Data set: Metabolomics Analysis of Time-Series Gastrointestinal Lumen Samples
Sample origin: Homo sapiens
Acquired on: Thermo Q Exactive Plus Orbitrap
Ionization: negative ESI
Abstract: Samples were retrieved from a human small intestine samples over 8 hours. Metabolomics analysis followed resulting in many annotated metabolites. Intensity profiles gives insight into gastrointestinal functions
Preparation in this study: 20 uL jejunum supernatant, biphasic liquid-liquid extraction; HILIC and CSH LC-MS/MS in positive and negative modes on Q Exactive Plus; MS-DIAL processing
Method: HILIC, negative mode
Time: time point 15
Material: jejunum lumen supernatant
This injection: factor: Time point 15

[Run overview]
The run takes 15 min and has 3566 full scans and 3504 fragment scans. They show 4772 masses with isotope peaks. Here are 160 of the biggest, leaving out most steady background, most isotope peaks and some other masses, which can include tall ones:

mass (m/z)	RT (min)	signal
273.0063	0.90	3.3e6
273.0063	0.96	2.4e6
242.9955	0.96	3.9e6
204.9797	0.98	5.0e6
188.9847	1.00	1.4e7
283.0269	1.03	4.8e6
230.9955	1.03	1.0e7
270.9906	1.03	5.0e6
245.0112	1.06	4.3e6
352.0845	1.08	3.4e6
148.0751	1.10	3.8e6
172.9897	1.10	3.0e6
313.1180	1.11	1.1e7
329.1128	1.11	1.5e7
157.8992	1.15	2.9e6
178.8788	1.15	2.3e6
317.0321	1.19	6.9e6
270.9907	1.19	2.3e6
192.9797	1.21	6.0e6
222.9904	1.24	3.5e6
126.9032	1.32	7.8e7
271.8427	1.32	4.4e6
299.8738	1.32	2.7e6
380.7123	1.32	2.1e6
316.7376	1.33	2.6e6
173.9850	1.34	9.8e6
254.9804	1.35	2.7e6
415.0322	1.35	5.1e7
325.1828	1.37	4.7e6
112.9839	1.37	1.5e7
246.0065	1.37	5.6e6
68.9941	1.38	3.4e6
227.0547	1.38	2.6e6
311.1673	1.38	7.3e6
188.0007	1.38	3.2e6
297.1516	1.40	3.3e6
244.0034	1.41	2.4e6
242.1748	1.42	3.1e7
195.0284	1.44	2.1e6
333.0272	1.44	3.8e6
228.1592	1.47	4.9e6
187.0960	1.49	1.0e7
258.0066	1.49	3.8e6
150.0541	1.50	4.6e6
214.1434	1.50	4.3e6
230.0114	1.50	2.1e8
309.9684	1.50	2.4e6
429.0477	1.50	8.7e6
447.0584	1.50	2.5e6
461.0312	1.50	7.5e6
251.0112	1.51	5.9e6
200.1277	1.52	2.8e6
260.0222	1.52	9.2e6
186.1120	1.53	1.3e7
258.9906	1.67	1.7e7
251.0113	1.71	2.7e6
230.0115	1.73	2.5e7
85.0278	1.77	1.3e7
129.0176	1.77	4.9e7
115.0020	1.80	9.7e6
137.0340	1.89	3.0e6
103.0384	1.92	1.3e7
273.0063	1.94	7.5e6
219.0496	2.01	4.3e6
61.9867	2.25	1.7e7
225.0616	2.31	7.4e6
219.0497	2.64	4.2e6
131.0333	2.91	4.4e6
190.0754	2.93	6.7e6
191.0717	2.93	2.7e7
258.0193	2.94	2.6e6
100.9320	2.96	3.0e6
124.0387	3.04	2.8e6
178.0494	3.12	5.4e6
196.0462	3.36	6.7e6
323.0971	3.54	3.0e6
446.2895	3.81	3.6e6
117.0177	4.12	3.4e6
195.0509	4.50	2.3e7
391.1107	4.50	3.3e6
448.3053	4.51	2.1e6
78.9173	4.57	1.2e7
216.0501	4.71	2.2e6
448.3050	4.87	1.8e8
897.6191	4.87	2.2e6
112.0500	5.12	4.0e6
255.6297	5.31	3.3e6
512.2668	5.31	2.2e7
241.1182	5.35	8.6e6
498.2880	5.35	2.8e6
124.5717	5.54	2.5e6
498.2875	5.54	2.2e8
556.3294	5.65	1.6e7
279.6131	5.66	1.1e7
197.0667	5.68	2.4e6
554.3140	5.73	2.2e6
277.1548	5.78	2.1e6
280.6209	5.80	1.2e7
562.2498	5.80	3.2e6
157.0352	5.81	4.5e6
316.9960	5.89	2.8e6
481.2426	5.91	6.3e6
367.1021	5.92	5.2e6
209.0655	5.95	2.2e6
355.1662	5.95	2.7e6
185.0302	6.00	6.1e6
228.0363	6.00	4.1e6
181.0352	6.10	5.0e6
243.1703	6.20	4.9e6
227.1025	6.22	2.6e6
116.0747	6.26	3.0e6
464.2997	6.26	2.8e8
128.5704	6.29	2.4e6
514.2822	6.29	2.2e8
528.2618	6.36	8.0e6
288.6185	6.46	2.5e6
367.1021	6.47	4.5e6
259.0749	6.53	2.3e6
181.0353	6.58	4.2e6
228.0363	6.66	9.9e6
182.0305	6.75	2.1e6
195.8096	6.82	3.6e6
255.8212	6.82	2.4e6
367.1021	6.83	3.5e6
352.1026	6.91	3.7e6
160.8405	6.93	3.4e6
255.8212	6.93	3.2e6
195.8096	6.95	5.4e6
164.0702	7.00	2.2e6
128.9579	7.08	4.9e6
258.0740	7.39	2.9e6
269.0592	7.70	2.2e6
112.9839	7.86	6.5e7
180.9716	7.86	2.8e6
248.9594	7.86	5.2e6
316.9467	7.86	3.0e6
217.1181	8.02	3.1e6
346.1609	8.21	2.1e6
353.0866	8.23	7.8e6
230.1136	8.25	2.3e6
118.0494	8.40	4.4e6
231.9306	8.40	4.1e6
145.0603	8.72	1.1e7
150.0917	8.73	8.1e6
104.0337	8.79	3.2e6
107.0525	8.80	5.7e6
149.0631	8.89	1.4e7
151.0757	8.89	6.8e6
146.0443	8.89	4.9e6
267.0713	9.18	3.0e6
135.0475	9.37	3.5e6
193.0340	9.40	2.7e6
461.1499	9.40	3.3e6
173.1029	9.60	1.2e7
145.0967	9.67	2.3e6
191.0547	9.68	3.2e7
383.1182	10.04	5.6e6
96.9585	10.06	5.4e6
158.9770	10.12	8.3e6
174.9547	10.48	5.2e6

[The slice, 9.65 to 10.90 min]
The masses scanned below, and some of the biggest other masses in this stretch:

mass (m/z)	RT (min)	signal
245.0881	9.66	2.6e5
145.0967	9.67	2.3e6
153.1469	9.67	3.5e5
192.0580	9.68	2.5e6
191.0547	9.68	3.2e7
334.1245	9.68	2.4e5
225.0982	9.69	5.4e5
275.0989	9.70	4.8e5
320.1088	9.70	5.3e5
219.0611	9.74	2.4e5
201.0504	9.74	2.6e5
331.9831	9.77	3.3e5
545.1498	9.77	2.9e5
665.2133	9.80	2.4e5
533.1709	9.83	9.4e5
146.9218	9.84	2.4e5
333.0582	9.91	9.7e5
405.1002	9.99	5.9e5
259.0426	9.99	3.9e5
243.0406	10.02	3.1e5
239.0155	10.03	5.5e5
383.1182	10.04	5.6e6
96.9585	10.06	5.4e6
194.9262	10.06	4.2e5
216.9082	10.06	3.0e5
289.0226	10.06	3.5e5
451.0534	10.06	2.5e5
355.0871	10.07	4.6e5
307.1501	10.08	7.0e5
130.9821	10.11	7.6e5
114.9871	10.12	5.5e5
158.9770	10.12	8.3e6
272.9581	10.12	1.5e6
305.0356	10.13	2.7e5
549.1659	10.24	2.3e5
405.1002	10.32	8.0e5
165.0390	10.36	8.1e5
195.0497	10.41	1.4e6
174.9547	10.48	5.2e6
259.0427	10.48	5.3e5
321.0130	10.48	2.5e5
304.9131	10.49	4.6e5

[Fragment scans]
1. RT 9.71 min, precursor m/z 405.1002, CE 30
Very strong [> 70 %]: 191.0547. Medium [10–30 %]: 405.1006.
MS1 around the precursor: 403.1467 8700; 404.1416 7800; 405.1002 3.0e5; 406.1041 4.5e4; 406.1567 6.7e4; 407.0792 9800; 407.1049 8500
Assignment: Best ion formula, uncertain: C14H22NaO12-. This ion alone may not settle the call.
Assigned peaks:
  405.1006 precursor
  191.0547 C7H11O6-

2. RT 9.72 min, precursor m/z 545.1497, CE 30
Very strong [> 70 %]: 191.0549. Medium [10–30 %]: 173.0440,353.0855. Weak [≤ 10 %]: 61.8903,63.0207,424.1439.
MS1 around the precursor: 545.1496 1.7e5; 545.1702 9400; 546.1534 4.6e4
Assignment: Best ion formula, uncertain: C23H29O15-.
Assigned peaks:
  353.0855 C16H17O9-
  191.0549 C7H11O6-
  173.0440 C7H9O5-

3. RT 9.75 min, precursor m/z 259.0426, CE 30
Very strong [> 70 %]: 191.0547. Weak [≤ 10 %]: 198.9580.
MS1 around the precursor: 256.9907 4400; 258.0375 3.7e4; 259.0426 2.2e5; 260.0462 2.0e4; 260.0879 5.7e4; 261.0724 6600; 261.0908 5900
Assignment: [M-H+HCOONa]- of C7H12O6, probably Quinic acid, O=C(O)C1(O)CC(O)C(O)C(O)C1. This ion alone may not settle the call.
Assigned peaks:
  191.0547 C7H11O6- quinate

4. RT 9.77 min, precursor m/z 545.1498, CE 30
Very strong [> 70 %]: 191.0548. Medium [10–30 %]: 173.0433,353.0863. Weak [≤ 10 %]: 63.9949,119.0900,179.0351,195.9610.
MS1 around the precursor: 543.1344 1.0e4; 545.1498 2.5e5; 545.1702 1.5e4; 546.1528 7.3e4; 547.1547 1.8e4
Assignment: Best ion formula, uncertain: C23H29O15-.
Assigned peaks:
  191.0548 C7H11O6-
  173.0433 C7H9O5-

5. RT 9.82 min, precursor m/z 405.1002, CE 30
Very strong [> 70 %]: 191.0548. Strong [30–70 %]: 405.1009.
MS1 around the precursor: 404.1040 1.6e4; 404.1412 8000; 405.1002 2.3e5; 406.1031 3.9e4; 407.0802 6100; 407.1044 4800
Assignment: Comes out with scan 3, and the two masses fit one molecule, C7H12O6, as [M-H+HCOONa]- there and [2M+Na-2H]- here. The ion is then C14H22NaO12-.
Assigned peaks:
  405.1009 precursor
  191.0548 C7H11O6-

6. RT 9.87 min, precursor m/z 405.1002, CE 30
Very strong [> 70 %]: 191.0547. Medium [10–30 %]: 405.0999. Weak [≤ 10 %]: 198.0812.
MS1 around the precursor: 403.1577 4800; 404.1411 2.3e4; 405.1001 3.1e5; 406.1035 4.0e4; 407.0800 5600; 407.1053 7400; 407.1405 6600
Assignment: Elutes with scan 3, and the two masses fit one molecule, C7H12O6, as [M-H+HCOONa]- there and [2M+Na-2H]- here. The ion is then C14H22NaO12-.
Assigned peaks:
  405.0999 precursor
  191.0547 C7H11O6-

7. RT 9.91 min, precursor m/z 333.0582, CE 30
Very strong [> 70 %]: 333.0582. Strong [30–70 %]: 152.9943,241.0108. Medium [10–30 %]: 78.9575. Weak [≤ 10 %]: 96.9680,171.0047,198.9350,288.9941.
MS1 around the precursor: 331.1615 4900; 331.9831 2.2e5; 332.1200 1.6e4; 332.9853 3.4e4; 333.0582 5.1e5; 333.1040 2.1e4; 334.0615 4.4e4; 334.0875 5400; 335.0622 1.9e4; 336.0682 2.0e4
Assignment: Neutral losses: C6H12O6 to 152.9943. Ranked ion formulas (unconfirmed): C10H14N4O7P- 0.27. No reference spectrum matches.

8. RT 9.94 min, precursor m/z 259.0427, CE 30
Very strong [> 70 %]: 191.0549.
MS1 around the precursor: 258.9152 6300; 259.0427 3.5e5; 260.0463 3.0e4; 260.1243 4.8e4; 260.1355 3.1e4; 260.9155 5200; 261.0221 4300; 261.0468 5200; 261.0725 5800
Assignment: [M-H+HCOONa]- of C7H12O6, probably Quinic acid, O=C(O)C1(O)CC(O)C(O)C(O)C1. This ion alone may not settle the call.
Assigned peaks:
  191.0549 C7H11O6- quinate

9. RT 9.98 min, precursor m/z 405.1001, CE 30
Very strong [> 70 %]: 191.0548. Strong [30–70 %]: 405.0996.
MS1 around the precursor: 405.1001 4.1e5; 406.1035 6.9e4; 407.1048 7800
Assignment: This mass peaks at the same time as that of scan 3, and the two masses fit one molecule, C7H12O6, as [M-H+HCOONa]- there and [2M+Na-2H]- here. So this ion is probably C14H22NaO12-.
Assigned peaks:
  405.0996 precursor
  191.0548 C7H11O6-

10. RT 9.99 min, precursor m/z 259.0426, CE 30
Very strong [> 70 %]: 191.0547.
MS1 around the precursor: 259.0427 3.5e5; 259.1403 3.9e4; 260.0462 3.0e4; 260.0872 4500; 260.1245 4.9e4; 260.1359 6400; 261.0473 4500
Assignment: [M-H+HCOONa]- of C7H12O6, probably Quinic acid, O=C(O)C1(O)CC(O)C(O)C(O)C1. Likely class: Organooxygen compounds. This ion alone may not settle the call.
Assigned peaks:
  191.0547 C7H11O6- quinate

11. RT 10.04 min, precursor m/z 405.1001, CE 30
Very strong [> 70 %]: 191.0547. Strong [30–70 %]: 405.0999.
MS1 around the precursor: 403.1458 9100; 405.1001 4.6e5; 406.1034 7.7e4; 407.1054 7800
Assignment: This mass peaks at the same time as that of scan 3, and the two masses fit one molecule, C7H12O6, as [M-H+HCOONa]- there and [2M+Na-2H]- here. That would make the ion C14H22NaO12-.
Assigned peaks:
  405.0999 precursor
  191.0547 C7H11O6-

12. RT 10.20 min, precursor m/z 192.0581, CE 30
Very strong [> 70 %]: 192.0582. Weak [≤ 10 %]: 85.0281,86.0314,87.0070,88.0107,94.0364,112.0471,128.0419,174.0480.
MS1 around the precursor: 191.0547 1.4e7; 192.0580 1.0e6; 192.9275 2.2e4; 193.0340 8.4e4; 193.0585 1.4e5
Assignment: Best ion formula, uncertain: C7H11O6-. The selected precursor is its M+1 isotope peak.

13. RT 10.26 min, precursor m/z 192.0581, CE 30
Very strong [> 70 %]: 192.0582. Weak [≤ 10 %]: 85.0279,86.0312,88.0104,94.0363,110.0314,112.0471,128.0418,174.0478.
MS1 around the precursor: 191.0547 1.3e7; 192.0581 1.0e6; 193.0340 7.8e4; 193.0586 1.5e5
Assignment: Best ion formula, uncertain: C7H11O6-. The selected precursor is its M+1 isotope peak.

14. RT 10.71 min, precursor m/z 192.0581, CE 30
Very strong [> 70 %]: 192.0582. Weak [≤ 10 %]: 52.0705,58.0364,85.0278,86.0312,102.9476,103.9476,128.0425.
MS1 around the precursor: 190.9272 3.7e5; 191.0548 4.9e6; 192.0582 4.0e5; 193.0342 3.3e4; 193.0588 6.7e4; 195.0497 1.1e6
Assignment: Best ion formula, uncertain: C7H11O6-. The selected precursor is its M+1 isotope peak.

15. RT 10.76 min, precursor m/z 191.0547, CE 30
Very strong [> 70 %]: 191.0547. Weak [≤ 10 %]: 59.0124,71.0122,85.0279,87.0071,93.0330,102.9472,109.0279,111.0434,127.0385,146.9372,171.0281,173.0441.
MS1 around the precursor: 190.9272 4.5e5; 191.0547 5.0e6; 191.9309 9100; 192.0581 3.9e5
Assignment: [M-H]- of C7H12O6, probably Quinic acid, O=C(O)C1(O)CC(O)C(O)C(O)C1. Likely class: Organooxygen compounds.
Structure candidates for C7H12O6 [M-H]-, most likely first:
  Quinic acid, O=C(O)C1(O)CC(O)C(O)C(O)C1 (0.88)
  something else (0.12)
Assigned peaks:
  191.0547 precursor
  173.0441 C7H9O5- loss of H2O
  127.0385 C6H7O3- loss of CH2O2 + H2O
  111.0434 C6H7O2- loss of CH4O4
  109.0279 C6H5O2-
  93.0330 C6H5O-
  87.0071 C3H3O3-
  85.0279 C4H5O2-
  71.0122 C3H3O2-
  59.0124 C2H3O2- acetate or sugar cross-ring ion

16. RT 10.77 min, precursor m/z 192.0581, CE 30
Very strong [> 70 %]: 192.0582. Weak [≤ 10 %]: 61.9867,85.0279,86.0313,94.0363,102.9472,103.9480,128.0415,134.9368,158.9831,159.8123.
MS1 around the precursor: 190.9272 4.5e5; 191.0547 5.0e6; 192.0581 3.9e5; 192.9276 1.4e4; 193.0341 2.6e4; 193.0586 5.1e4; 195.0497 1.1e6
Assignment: Best ion formula, uncertain: C7H11O6-. The selected precursor is its M+1 isotope peak.

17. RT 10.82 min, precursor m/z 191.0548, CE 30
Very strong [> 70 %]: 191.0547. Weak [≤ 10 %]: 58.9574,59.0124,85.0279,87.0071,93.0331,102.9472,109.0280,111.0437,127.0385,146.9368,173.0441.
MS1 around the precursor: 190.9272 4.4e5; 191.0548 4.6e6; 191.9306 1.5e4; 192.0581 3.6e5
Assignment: [M-H]- of C7H12O6, probably Quinic acid, O=C(O)C1(O)CC(O)C(O)C(O)C1. Likely class: Organooxygen compounds.
Structure candidates for C7H12O6 [M-H]-, most likely first:
  Quinic acid, O=C(O)C1(O)CC(O)C(O)C(O)C1 (0.89)
  something else (0.11)
Assigned peaks:
  191.0547 precursor
  173.0441 C7H9O5- loss of H2O
  127.0385 C6H7O3- loss of CH2O2 + H2O
  111.0437 C6H7O2- loss of CH4O4
  109.0280 C6H5O2-
  93.0331 C6H5O-
  87.0071 C3H3O3-
  85.0279 C4H5O2-
  59.0124 C2H3O2- acetate or sugar cross-ring ion

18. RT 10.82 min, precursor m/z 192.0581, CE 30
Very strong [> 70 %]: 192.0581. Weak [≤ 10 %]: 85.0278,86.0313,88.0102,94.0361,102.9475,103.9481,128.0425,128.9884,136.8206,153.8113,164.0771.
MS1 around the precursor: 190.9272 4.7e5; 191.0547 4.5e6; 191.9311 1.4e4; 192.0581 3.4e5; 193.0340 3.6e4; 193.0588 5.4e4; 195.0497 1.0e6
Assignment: Best ion formula, uncertain: C7H11O6-. The selected precursor is its M+1 isotope peak.

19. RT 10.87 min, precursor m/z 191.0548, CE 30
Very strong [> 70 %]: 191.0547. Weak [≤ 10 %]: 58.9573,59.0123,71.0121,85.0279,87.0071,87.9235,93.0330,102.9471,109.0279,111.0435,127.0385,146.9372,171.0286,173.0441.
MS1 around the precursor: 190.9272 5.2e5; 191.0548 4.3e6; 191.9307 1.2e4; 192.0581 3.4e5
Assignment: Composition C7H11O6-; not identified further. Likely class: Organooxygen compounds.
Assigned peaks:
  191.0547 precursor
  173.0441 C7H9O5- loss of H2O
  127.0385 C6H7O3- loss of CH2O2 + H2O
  111.0435 C6H7O2- loss of CH4O4
  109.0279 C6H5O2-
  93.0330 C6H5O-
  87.0071 C3H3O3-
  85.0279 C4H5O2-
  59.0123 C2H3O2-

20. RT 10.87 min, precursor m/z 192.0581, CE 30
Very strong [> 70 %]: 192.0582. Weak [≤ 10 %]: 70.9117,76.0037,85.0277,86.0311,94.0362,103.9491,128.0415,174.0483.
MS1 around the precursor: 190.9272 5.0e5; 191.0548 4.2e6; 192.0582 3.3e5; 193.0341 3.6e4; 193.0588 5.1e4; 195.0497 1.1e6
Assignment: Best ion formula, uncertain: C7H11O6-. The selected precursor is its M+1 isotope peak.

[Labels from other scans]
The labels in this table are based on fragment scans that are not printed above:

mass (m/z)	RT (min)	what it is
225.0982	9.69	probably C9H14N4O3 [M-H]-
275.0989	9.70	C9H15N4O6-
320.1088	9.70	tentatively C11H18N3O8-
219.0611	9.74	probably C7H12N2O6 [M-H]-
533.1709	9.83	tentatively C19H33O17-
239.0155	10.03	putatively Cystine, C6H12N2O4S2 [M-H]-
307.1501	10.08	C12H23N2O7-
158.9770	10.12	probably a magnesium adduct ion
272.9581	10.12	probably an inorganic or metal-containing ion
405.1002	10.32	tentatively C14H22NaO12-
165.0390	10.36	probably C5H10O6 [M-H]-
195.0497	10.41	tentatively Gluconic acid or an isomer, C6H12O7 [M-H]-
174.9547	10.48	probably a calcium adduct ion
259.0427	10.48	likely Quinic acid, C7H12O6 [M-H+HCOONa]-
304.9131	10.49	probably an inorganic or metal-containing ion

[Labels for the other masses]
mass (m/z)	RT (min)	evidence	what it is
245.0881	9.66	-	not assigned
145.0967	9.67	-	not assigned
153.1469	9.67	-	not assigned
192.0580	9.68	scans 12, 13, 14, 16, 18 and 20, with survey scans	probably an isotope peak of 191.0547
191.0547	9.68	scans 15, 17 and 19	likely Quinic acid, C7H12O6 [M-H]-
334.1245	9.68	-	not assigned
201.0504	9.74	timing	probably [M-H-H2O]- of the molecule that gives 219.0611 (C7H12N2O6)
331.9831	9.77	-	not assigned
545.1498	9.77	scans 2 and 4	tentatively C23H29O15-
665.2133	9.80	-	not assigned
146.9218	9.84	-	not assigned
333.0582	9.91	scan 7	not assigned
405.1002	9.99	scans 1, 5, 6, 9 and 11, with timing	probably [2M+Na-2H]- of the molecule that gives 259.0426 (likely Quinic acid)
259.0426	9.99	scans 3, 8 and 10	likely Quinic acid, C7H12O6 [M-H+HCOONa]-
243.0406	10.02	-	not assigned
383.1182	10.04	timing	probably [2M-H]- of the molecule that gives 259.0426 (likely Quinic acid)
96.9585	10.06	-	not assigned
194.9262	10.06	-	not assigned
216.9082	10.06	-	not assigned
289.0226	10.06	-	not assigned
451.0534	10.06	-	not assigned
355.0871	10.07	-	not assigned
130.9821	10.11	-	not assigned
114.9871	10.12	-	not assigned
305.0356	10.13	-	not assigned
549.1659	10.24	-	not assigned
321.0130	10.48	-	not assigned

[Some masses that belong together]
- At 9.74 min, 2 masses probably come from one molecule, C7H12N2O6: 219.0611 [M-H]- and 201.0504 [M-H-H2O]-.
- At 9.99 min, 3 masses probably come from one molecule, likely Quinic acid (C7H12O6): 259.0426 [M-H+HCOONa]-, 383.1182 [2M-H]- and 405.1002 [2M+Na-2H]-.